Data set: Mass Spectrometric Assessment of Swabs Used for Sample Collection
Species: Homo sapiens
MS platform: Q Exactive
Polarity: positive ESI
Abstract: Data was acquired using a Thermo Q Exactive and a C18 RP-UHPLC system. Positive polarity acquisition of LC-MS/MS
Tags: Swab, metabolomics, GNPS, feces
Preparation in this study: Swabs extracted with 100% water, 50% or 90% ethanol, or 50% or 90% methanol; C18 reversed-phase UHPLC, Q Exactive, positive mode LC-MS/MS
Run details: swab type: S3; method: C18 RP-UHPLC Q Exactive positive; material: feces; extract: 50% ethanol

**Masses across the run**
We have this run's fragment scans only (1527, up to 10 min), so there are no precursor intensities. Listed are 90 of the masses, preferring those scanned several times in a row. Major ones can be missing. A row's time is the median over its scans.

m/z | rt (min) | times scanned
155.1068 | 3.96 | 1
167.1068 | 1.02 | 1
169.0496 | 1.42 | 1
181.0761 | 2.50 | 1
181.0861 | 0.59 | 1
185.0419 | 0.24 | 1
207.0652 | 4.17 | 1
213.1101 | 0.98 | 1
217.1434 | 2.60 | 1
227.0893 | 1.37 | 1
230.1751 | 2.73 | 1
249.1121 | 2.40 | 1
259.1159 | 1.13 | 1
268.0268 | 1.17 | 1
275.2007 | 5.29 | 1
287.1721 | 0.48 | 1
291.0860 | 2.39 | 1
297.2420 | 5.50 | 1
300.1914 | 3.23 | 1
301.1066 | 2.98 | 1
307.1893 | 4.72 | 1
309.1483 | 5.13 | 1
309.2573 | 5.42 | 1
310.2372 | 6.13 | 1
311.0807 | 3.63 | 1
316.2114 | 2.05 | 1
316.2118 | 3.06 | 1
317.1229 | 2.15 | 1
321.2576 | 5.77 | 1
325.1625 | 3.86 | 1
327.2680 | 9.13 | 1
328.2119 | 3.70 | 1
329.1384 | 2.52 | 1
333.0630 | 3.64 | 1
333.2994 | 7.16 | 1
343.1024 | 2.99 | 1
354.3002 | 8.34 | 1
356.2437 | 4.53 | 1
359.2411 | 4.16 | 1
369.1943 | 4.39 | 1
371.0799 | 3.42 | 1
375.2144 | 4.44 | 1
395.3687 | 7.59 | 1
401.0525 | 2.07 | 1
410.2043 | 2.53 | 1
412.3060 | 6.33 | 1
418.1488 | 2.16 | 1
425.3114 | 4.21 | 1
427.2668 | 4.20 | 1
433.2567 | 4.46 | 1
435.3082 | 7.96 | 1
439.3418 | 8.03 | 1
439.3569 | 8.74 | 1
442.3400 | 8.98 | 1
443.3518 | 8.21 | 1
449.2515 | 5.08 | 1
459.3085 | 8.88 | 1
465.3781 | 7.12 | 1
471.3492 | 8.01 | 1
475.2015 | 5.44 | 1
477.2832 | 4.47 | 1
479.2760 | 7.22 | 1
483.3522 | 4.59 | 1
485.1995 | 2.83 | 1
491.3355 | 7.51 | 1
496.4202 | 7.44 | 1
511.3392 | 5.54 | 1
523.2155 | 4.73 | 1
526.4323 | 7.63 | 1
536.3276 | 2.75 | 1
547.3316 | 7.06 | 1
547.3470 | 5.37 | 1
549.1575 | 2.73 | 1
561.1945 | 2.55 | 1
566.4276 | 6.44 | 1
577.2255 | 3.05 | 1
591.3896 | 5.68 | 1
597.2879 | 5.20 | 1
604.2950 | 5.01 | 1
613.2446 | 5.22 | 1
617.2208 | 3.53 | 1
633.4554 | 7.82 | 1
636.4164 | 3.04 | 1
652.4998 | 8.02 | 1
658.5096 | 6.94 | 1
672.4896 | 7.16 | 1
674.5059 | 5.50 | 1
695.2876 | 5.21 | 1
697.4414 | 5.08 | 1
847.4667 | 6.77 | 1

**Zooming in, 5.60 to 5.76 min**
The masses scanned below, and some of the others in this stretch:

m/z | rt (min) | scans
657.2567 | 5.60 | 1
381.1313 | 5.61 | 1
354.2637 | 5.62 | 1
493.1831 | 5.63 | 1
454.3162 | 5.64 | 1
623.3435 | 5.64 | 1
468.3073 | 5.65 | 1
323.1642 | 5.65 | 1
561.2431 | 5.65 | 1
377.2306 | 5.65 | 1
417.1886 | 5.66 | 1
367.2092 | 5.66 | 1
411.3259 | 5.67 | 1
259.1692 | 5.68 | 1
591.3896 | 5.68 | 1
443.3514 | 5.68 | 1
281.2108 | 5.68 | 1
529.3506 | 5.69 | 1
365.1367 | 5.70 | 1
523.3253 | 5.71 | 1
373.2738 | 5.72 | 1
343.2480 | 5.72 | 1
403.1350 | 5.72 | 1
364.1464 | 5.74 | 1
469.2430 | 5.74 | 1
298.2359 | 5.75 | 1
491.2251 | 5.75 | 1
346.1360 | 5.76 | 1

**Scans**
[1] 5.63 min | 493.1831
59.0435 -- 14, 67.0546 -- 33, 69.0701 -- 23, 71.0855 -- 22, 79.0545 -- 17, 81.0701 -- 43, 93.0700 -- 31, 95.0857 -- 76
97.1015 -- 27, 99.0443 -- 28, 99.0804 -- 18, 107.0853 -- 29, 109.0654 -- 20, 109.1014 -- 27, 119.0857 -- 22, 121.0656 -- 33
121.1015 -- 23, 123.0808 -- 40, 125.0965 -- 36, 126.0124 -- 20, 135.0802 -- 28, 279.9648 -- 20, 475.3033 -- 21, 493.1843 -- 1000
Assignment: Likely formula C26H30O8 ([M+Na]+, ion C26H30NaO8+).
Assigned peaks: m/z 67.0546 C5H7+; m/z 69.0701 C5H9+; m/z 71.0855 C5H11+; m/z 79.0545 C6H7+; m/z 81.0701 C6H9+; m/z 93.0700 C7H9+; m/z 95.0857 C7H11+; m/z 97.1015 C7H13+; m/z 99.0443 C5H7O2+; m/z 99.0804 C6H11O+; m/z 107.0853 C8H11+; m/z 109.0654 C7H9O+; m/z 109.1014 C8H13+; m/z 119.0857 C9H11+; m/z 121.0656 C8H9O+; m/z 121.1015 C9H13+; m/z 123.0808 C8H11O+; m/z 125.0965 C8H13O+; m/z 135.0802 C9H11O+; m/z 493.1843 precursor

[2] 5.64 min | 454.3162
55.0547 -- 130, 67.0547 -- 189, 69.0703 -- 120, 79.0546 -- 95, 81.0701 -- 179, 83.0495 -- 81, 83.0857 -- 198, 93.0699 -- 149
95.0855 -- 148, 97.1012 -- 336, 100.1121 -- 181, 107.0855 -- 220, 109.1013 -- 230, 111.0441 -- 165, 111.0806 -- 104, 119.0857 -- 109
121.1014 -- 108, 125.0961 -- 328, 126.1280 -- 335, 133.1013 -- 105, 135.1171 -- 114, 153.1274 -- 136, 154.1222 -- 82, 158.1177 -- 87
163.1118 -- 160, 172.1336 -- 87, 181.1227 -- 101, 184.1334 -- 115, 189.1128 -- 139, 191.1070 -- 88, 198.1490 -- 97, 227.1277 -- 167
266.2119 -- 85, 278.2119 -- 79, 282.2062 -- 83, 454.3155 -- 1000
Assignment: Ion formula probably C25H44NO6+.
Assigned peaks: m/z 55.0547 C4H7+; m/z 67.0547 C5H7+; m/z 69.0703 C5H9+; m/z 79.0546 C6H7+; m/z 81.0701 C6H9+; m/z 83.0495 C5H7O+; m/z 83.0857 C6H11+; m/z 93.0699 C7H9+; m/z 95.0855 C7H11+; m/z 97.1012 C7H13+; m/z 100.1121 C6H14N+; m/z 107.0855 C8H11+; m/z 109.1013 C8H13+; m/z 111.0441 C6H7O2+; m/z 111.0806 C7H11O+; m/z 119.0857 C9H11+; m/z 121.1014 C9H13+; m/z 125.0961 C8H13O+; m/z 126.1280 C8H16N+; m/z 133.1013 C10H13+; m/z 135.1171 C10H15+; m/z 153.1274 C10H17O+; m/z 154.1222 C9H16NO+; m/z 158.1177 C8H16NO2+; m/z 163.1118 C11H15O+; m/z 172.1336 C9H18NO2+; m/z 181.1227 C11H17O2+; m/z 184.1334 C10H18NO2+; m/z 189.1128 C9H17O4+; m/z 191.1070 C12H15O2+; m/z 198.1490 C11H20NO2+; m/z 227.1277 C12H19O4+; m/z 266.2119 C16H28NO2+; m/z 278.2119 C17H28NO2+; m/z 282.2062 C16H28NO3+; m/z 454.3155 precursor

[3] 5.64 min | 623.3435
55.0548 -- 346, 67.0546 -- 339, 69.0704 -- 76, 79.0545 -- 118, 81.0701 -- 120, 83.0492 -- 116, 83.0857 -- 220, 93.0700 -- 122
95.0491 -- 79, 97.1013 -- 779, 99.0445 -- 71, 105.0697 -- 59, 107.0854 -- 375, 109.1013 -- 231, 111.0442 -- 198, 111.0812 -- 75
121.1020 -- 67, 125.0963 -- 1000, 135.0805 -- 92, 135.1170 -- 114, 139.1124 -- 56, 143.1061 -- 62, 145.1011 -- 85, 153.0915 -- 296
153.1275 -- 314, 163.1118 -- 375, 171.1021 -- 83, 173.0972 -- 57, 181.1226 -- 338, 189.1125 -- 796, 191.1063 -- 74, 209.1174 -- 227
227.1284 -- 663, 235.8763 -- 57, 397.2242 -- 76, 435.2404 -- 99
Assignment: Fragments with one fitting formula: 171.1021 C9H15O3+, 163.1118 C11H15O+, 153.1275 C10H17O+, 153.0915 C9H13O2+, 145.1011 C11H13+, 139.1124 C9H15O+, 135.1170 C10H15+, 135.0805 C9H11O+, 125.0963 C8H13O+, 121.1020 C9H13+, 111.0812 C7H11O+, 111.0442 C6H7O2+, 109.1013 C8H13+, 107.0854 C8H11+, 105.0697 C8H9+, 99.0445 C5H7O2+, 97.1013 C7H13+, 95.0491 C6H7O+, 93.0700 C7H9+, 83.0857 C6H11+, 83.0492 C5H7O+, 81.0701 C6H9+, 79.0545 C6H7+, 69.0704 C5H9+, 67.0546 C5H7+, 55.0548 C4H7+. Ranked ion formulas (unconfirmed): C33H51O11+, score 0.38. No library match.

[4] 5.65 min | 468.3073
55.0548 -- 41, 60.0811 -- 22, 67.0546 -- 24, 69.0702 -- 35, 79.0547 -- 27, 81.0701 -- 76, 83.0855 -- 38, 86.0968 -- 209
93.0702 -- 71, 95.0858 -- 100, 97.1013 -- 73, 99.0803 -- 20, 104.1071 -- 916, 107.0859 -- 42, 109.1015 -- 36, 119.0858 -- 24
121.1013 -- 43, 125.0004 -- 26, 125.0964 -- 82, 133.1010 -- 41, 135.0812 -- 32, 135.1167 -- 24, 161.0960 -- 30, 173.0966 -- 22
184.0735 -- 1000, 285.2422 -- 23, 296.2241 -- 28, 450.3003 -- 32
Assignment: LPC 14:0, C22H46NO7P, [M+H]+; lysophosphatidylcholine by its class-specific fragments. Branching and the place of the chain on the backbone are not determined.
Assigned peaks: m/z 55.0548 C4H7+; m/z 81.0701 C6H9+; m/z 86.0968 C5H12N+; m/z 93.0702 C7H9+; m/z 95.0858 C7H11+; m/z 97.1013 C7H13+; m/z 104.1071 C5H14NO+; m/z 107.0859 C8H11+; m/z 121.1013 C9H13+; m/z 125.0964 C8H13O+; m/z 133.1010 C10H13+; m/z 184.0735 C5H15NO4P+

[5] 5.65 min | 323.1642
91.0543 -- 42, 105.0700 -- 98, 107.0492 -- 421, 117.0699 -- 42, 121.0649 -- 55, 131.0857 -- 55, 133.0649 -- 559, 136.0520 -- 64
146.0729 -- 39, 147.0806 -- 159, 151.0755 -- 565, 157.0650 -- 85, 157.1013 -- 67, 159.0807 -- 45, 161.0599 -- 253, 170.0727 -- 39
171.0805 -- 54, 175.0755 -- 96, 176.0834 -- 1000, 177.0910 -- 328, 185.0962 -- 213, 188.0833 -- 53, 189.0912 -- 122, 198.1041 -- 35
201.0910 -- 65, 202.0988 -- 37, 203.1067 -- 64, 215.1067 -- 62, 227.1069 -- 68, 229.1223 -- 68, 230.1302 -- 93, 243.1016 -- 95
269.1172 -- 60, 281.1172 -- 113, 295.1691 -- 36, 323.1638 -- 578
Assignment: The ion is best explained as C21H23O3+.
Assigned peaks: m/z 91.0543 C7H7+; m/z 105.0700 C8H9+; m/z 107.0492 C7H7O+; m/z 117.0699 C9H9+; m/z 121.0649 C8H9O+; m/z 131.0857 C10H11+; m/z 133.0649 C9H9O+; m/z 147.0806 C10H11O+; m/z 151.0755 C9H11O2+; m/z 157.0650 C11H9O+; m/z 157.1013 C12H13+; m/z 159.0807 C11H11O+; m/z 161.0599 C10H9O2+; m/z 171.0805 C12H11O+; m/z 175.0755 C11H11O2+; m/z 176.0834 C11H12O2+•; m/z 177.0910 C11H13O2+; m/z 185.0962 C13H13O+; m/z 189.0912 C12H13O2+; m/z 201.0910 C13H13O2+; m/z 203.1067 C13H15O2+; m/z 215.1067 C14H15O2+; m/z 227.1069 C15H15O2+ loss of C6H8O; m/z 229.1223 C15H17O2+ loss of C6H6O; m/z 243.1016 C15H15O3+ loss of C6H8; m/z 269.1172 C17H17O3+ loss of C4H6; m/z 281.1172 C18H17O3+ loss of C3H6; m/z 323.1638 precursor

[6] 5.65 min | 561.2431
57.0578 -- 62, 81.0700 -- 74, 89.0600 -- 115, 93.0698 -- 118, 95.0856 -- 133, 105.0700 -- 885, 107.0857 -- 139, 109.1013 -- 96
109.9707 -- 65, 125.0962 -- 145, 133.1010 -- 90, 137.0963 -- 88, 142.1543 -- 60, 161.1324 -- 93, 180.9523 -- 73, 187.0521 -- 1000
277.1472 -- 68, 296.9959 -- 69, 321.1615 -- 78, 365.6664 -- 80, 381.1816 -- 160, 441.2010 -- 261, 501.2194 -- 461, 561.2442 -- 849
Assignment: Losses from the precursor: C6H12O6 to 381.1816. Fragments with one fitting formula: 161.1324 C12H17+, 137.0963 C9H13O+, 133.1010 C10H13+, 125.0962 C8H13O+, 109.1013 C8H13+, 107.0857 C8H11+, 105.0700 C8H9+, 95.0856 C7H11+, 93.0698 C7H9+, 89.0600 C4H9O2+, 81.0700 C6H9+. No confident formula. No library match.

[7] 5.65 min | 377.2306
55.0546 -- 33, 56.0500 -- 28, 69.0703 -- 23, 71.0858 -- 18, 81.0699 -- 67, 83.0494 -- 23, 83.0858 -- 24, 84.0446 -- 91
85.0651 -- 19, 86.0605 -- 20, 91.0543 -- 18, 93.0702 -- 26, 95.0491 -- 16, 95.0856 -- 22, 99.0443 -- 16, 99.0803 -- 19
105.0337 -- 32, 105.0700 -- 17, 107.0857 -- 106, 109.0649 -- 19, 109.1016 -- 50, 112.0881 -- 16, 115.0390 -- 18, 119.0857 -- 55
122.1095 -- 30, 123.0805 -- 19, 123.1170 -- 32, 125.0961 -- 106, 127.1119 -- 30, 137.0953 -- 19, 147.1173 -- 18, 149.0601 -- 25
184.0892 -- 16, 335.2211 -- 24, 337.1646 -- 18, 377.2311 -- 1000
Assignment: Ion formula probably C22H33O5+. This scan alone may not settle the call.
Assigned peaks: m/z 55.0546 C4H7+; m/z 69.0703 C5H9+; m/z 71.0858 C5H11+; m/z 81.0699 C6H9+; m/z 83.0494 C5H7O+; m/z 83.0858 C6H11+; m/z 85.0651 C5H9O+; m/z 91.0543 C7H7+; m/z 93.0702 C7H9+; m/z 95.0491 C6H7O+; m/z 95.0856 C7H11+; m/z 99.0443 C5H7O2+; m/z 99.0803 C6H11O+; m/z 105.0337 C7H5O+; m/z 105.0700 C8H9+; m/z 107.0857 C8H11+; m/z 109.0649 C7H9O+; m/z 109.1016 C8H13+; m/z 115.0390 C5H7O3+; m/z 119.0857 C9H11+; m/z 123.0805 C8H11O+; m/z 123.1170 C9H15+; m/z 125.0961 C8H13O+; m/z 127.1119 C8H15O+; m/z 137.0953 C9H13O+; m/z 147.1173 C11H15+; m/z 149.0601 C9H9O2+; m/z 184.0892 C13H12O+•; m/z 335.2211 C20H31O4+ loss of C2H2O; m/z 377.2311 precursor

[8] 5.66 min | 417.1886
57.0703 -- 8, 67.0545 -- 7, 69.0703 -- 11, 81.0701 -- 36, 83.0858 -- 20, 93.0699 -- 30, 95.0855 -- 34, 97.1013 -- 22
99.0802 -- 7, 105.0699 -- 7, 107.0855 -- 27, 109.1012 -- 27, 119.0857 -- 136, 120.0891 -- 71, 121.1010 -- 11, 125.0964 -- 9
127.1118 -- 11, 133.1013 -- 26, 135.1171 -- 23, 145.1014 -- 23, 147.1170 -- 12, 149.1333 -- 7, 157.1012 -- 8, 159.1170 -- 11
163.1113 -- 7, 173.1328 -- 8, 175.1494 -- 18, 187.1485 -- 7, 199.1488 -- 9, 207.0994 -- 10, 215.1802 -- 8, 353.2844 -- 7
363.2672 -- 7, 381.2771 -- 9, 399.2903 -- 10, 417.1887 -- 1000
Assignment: Ion formula probably C21H30NaO7+.
Assigned peaks: m/z 57.0703 C4H9+; m/z 67.0545 C5H7+; m/z 69.0703 C5H9+; m/z 81.0701 C6H9+; m/z 83.0858 C6H11+; m/z 93.0699 C7H9+; m/z 95.0855 C7H11+; m/z 97.1013 C7H13+; m/z 99.0802 C6H11O+; m/z 105.0699 C8H9+; m/z 107.0855 C8H11+; m/z 109.1012 C8H13+; m/z 119.0857 C9H11+; m/z 121.1010 C9H13+; m/z 125.0964 C8H13O+; m/z 127.1118 C8H15O+; m/z 133.1013 C10H13+; m/z 135.1171 C10H15+; m/z 145.1014 C11H13+; m/z 147.1170 C11H15+; m/z 149.1333 C11H17+; m/z 157.1012 C12H13+; m/z 159.1170 C12H15+; m/z 163.1113 C11H15O+; m/z 173.1328 C13H17+; m/z 187.1485 C14H19+; m/z 199.1488 C15H19+; m/z 207.0994 C10H16NaO3+; m/z 215.1802 C16H23+; m/z 417.1887 precursor

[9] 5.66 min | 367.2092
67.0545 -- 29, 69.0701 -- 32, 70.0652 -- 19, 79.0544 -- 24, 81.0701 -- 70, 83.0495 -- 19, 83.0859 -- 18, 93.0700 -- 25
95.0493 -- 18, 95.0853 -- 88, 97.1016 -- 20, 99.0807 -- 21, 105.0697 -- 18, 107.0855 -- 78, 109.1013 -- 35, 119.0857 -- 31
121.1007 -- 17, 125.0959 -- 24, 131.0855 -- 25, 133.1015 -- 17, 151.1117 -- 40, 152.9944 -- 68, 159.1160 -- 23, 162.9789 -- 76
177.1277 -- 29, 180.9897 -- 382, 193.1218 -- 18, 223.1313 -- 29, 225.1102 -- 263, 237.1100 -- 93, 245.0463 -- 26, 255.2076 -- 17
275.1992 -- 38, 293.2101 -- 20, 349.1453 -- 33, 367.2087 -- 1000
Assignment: Ion formula probably C18H32NaO6+.
Assigned peaks: m/z 67.0545 C5H7+; m/z 69.0701 C5H9+; m/z 79.0544 C6H7+; m/z 81.0701 C6H9+; m/z 83.0495 C5H7O+; m/z 83.0859 C6H11+; m/z 93.0700 C7H9+; m/z 95.0493 C6H7O+; m/z 95.0853 C7H11+; m/z 97.1016 C7H13+; m/z 99.0807 C6H11O+; m/z 105.0697 C8H9+; m/z 107.0855 C8H11+; m/z 109.1013 C8H13+; m/z 119.0857 C9H11+; m/z 121.1007 C9H13+; m/z 125.0959 C8H13O+; m/z 131.0855 C10H11+; m/z 133.1015 C10H13+; m/z 151.1117 C10H15O+; m/z 177.1277 C12H17O+; m/z 193.1218 C12H17O2+; m/z 223.1313 C11H20NaO3+; m/z 225.1102 C10H18NaO4+; m/z 237.1100 C11H18NaO4+; m/z 275.1992 C16H28NaO2+ loss of C2H4O4; m/z 293.2101 C16H30NaO3+ loss of C2H2O3; m/z 367.2087 precursor

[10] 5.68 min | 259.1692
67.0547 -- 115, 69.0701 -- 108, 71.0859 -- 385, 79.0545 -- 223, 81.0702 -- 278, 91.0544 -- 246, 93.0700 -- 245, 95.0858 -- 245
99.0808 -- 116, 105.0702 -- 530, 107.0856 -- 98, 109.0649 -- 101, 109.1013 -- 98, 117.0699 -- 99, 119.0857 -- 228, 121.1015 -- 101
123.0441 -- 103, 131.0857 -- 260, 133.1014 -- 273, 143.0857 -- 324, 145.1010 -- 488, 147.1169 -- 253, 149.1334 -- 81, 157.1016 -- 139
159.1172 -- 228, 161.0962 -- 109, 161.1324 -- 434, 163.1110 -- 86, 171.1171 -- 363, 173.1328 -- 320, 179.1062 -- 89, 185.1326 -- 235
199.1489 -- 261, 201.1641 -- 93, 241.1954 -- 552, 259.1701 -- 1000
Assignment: Ion formula C17H23O2+; adduct and structure open.
Assigned peaks: m/z 67.0547 C5H7+; m/z 69.0701 C5H9+; m/z 71.0859 C5H11+; m/z 79.0545 C6H7+; m/z 81.0702 C6H9+; m/z 91.0544 C7H7+; m/z 93.0700 C7H9+; m/z 95.0858 C7H11+; m/z 99.0808 C6H11O+; m/z 105.0702 C8H9+; m/z 107.0856 C8H11+; m/z 109.0649 C7H9O+; m/z 109.1013 C8H13+; m/z 117.0699 C9H9+; m/z 119.0857 C9H11+; m/z 121.1015 C9H13+; m/z 123.0441 C7H7O2+; m/z 131.0857 C10H11+; m/z 133.1014 C10H13+; m/z 143.0857 C11H11+; m/z 145.1010 C11H13+; m/z 147.1169 C11H15+; m/z 149.1334 C11H17+; m/z 157.1016 C12H13+; m/z 159.1172 C12H15+; m/z 161.0962 C11H13O+ loss of C6H10O; m/z 161.1324 C12H17+ loss of C5H6O2; m/z 163.1110 C11H15O+ loss of C6H8O; m/z 171.1171 C13H15+ loss of C4H8O2; m/z 173.1328 C13H17+ loss of C4H6O2; m/z 179.1062 C11H15O2+ loss of C6H8; m/z 185.1326 C14H17+ loss of C3H6O2; m/z 199.1489 C15H19+ loss of C2H4O2; m/z 201.1641 C15H21+ loss of C2H2O2; m/z 259.1701 precursor

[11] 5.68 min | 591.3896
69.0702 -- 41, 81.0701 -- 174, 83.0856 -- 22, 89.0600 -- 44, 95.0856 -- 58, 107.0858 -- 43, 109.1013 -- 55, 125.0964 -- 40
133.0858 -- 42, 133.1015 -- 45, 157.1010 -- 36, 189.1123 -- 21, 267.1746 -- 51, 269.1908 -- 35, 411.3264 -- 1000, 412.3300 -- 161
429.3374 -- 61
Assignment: Ion formula probably C34H55O8+.
Assigned peaks: m/z 69.0702 C5H9+; m/z 81.0701 C6H9+; m/z 95.0856 C7H11+; m/z 107.0858 C8H11+; m/z 109.1013 C8H13+; m/z 133.1015 C10H13+; m/z 267.1746 C19H23O+; m/z 411.3264 C28H43O2+; m/z 429.3374 C28H45O3+

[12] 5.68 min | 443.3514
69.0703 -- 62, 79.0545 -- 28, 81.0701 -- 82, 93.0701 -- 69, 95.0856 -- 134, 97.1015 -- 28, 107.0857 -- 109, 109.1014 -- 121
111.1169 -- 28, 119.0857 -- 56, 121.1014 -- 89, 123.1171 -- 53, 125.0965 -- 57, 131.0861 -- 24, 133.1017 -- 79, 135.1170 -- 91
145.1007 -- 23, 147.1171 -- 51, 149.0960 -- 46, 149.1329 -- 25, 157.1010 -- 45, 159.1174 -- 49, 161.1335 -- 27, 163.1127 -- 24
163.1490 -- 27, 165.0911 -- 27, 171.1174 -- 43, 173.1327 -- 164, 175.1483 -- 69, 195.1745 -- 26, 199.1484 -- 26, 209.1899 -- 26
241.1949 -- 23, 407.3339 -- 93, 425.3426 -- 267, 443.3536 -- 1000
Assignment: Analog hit: ChenoDeoxyCholic acid | CC(CCC(=O)O)C1CCC2C3C(O)CC4CC(O)CCC4(C)C3CCC12C | [M+H-H2O]+ | delta +68.0626 | +C5H8. Ion formula C29H47O3+. The link is tentative.
Assigned peaks: m/z 69.0703 C5H9+; m/z 79.0545 C6H7+; m/z 81.0701 C6H9+; m/z 93.0701 C7H9+; m/z 95.0856 C7H11+; m/z 107.0857 C8H11+; m/z 109.1014 C8H13+; m/z 119.0857 C9H11+; m/z 121.1014 C9H13+; m/z 123.1171 C9H15+; m/z 131.0861 C10H11+; m/z 133.1017 C10H13+; m/z 135.1170 C10H15+; m/z 145.1007 C11H13+; m/z 147.1171 C11H15+; m/z 149.1329 C11H17+; m/z 157.1010 C12H13+; m/z 159.1174 C12H15+; m/z 161.1335 C12H17+; m/z 163.1127 C11H15O+; m/z 163.1490 C12H19+; m/z 173.1327 C13H17+; m/z 175.1483 C13H19+; m/z 199.1484 C15H19+; m/z 241.1949 C18H25+; m/z 425.3426 C29H45O2+ loss of H2O; m/z 443.3536 precursor

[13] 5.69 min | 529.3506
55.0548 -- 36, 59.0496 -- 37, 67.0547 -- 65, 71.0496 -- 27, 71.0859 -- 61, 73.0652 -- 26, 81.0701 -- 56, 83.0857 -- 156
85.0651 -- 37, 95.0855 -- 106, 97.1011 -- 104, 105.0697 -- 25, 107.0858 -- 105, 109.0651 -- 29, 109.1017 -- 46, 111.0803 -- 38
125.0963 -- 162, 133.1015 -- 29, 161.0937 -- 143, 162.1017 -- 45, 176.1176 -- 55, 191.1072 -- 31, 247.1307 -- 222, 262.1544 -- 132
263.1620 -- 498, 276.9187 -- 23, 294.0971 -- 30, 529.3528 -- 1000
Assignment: Ion formula probably C30H50NaO6+. Another ion of the same compound would help confirm this.
Assigned peaks: m/z 55.0548 C4H7+; m/z 59.0496 C3H7O+; m/z 67.0547 C5H7+; m/z 71.0496 C4H7O+; m/z 71.0859 C5H11+; m/z 73.0652 C4H9O+; m/z 81.0701 C6H9+; m/z 83.0857 C6H11+; m/z 85.0651 C5H9O+; m/z 95.0855 C7H11+; m/z 97.1011 C7H13+; m/z 105.0697 C8H9+; m/z 107.0858 C8H11+; m/z 109.0651 C7H9O+; m/z 109.1017 C8H13+; m/z 111.0803 C7H11O+; m/z 125.0963 C8H13O+; m/z 133.1015 C10H13+; m/z 161.0937 C9H14NaO+; m/z 191.1072 C12H15O2+; m/z 247.1307 C13H20NaO3+; m/z 263.1620 C14H24NaO3+; m/z 529.3528 precursor

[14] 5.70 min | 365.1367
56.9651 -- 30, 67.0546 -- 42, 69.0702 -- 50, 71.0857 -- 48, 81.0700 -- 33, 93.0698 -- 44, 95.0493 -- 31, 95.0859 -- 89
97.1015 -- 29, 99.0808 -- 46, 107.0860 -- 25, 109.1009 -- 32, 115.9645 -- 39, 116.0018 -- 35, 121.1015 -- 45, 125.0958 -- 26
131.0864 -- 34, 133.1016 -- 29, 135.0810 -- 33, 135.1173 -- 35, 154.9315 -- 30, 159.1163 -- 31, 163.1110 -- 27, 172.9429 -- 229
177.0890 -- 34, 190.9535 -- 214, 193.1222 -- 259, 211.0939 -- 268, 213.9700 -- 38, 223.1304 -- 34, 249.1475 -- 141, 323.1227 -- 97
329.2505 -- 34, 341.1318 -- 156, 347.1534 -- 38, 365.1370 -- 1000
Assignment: Fragments with one fitting formula: 135.1173 C10H15+, 135.0810 C9H11O+, 133.1016 C10H13+, 131.0864 C10H11+, 121.1015 C9H13+, 109.1009 C8H13+, 107.0860 C8H11+, 99.0808 C6H11O+, 97.1015 C7H13+, 95.0859 C7H11+, 95.0493 C6H7O+, 93.0698 C7H9+, 81.0700 C6H9+, 71.0857 C5H11+, 69.0702 C5H9+, 67.0546 C5H7+. No confident formula. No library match.

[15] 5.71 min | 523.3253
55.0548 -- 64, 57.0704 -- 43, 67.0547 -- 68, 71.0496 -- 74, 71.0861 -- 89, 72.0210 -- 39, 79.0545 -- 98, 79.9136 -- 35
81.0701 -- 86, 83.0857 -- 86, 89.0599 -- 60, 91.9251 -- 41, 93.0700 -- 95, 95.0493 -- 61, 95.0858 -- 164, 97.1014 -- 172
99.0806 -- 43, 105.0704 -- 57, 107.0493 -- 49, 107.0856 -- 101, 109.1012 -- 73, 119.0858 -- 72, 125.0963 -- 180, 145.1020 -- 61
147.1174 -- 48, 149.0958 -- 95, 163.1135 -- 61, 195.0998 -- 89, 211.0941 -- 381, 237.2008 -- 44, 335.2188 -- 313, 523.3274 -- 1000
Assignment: Ion formula probably C29H47O8+. This spectrum alone may not be enough to confirm it.
Assigned peaks: m/z 55.0548 C4H7+; m/z 57.0704 C4H9+; m/z 67.0547 C5H7+; m/z 71.0496 C4H7O+; m/z 71.0861 C5H11+; m/z 79.0545 C6H7+; m/z 81.0701 C6H9+; m/z 83.0857 C6H11+; m/z 93.0700 C7H9+; m/z 95.0493 C6H7O+; m/z 95.0858 C7H11+; m/z 97.1014 C7H13+; m/z 99.0806 C6H11O+; m/z 105.0704 C8H9+; m/z 107.0493 C7H7O+; m/z 107.0856 C8H11+; m/z 109.1012 C8H13+; m/z 119.0858 C9H11+; m/z 125.0963 C8H13O+; m/z 145.1020 C11H13+; m/z 147.1174 C11H15+; m/z 149.0958 C10H13O+; m/z 523.3274 precursor

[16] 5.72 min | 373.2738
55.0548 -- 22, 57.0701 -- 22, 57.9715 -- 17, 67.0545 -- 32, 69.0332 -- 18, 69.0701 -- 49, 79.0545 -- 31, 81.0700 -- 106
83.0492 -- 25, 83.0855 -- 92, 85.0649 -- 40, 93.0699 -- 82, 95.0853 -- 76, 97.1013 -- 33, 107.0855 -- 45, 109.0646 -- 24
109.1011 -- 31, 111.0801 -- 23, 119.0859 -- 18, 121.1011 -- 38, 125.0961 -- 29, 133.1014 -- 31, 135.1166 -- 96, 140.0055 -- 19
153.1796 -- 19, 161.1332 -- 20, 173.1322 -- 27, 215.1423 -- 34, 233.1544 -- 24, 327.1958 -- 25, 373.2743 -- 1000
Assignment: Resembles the [M+H-H2O]+ spectrum of FA 18:1;O2 (m/z 297.2424); the precursor differs by +C6H4. Ion formula C24H37O3+. The scaffold is a hypothesis.
Assigned peaks: m/z 55.0548 C4H7+; m/z 57.0701 C4H9+; m/z 67.0545 C5H7+; m/z 69.0332 C4H5O+; m/z 69.0701 C5H9+; m/z 79.0545 C6H7+; m/z 81.0700 C6H9+; m/z 83.0492 C5H7O+; m/z 83.0855 C6H11+; m/z 85.0649 C5H9O+; m/z 93.0699 C7H9+; m/z 95.0853 C7H11+; m/z 97.1013 C7H13+; m/z 107.0855 C8H11+; m/z 109.1011 C8H13+; m/z 111.0801 C7H11O+; m/z 119.0859 C9H11+; m/z 121.1011 C9H13+; m/z 125.0961 C8H13O+; m/z 133.1014 C10H13+; m/z 135.1166 C10H15+; m/z 161.1332 C12H17+; m/z 173.1322 C13H17+; m/z 215.1423 C15H19O+; m/z 373.2743 precursor

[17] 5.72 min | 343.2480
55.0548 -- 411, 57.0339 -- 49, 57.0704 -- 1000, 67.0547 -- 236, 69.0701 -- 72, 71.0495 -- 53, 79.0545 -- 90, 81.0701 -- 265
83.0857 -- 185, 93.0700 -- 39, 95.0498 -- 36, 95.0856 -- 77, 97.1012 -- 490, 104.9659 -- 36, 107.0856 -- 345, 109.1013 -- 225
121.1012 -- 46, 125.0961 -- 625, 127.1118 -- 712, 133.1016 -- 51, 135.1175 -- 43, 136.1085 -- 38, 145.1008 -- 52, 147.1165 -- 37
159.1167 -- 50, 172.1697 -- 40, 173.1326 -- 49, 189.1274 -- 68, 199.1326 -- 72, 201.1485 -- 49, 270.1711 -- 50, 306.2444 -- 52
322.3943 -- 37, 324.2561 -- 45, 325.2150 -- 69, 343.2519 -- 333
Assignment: Ion formula probably C19H35O5+.
Assigned peaks: m/z 55.0548 C4H7+; m/z 57.0339 C3H5O+; m/z 57.0704 C4H9+; m/z 67.0547 C5H7+; m/z 69.0701 C5H9+; m/z 71.0495 C4H7O+; m/z 79.0545 C6H7+; m/z 81.0701 C6H9+; m/z 83.0857 C6H11+; m/z 95.0856 C7H11+; m/z 97.1012 C7H13+; m/z 107.0856 C8H11+; m/z 109.1013 C8H13+; m/z 121.1012 C9H13+; m/z 125.0961 C8H13O+; m/z 127.1118 C8H15O+; m/z 133.1016 C10H13+; m/z 135.1175 C10H15+; m/z 145.1008 C11H13+; m/z 159.1167 C12H15+; m/z 173.1326 C13H17+; m/z 199.1326 C11H19O3+; m/z 201.1485 C11H21O3+; m/z 343.2519 precursor

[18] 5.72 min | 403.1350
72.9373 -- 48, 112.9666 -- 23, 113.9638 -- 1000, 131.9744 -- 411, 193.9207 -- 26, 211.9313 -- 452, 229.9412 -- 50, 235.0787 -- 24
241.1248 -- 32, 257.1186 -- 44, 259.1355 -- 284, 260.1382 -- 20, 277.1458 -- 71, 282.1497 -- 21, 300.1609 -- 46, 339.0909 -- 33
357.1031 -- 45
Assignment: Probably not a sample metabolite as such: iron adduct ion, FeC16H31N2O4S+.

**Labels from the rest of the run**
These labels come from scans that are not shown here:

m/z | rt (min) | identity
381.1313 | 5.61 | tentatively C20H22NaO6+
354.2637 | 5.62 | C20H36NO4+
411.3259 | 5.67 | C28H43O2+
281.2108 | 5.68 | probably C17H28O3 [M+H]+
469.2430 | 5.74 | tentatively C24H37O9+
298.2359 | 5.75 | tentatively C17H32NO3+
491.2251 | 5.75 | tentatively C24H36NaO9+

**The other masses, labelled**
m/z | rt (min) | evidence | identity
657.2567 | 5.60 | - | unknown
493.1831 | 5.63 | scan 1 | probably C26H30O8 [M+Na]+
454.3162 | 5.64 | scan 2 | tentatively C25H44NO6+
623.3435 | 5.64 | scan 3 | unknown
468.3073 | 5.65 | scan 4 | LPC 14:0, C22H46NO7P [M+H]+
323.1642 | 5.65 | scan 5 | C21H23O3+
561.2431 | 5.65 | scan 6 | unknown
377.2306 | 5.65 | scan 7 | tentatively C22H33O5+
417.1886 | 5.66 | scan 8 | tentatively C21H30NaO7+
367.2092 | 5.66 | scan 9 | tentatively C18H32NaO6+
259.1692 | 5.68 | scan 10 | C17H23O2+
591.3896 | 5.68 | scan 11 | tentatively C34H55O8+
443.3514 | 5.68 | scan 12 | C29H47O3+
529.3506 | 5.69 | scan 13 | tentatively C30H50NaO6+
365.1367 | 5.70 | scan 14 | unknown
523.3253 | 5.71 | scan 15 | tentatively C29H47O8+
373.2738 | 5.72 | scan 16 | C24H37O3+
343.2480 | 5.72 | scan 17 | tentatively C19H35O5+
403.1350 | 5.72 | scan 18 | probably an iron adduct ion
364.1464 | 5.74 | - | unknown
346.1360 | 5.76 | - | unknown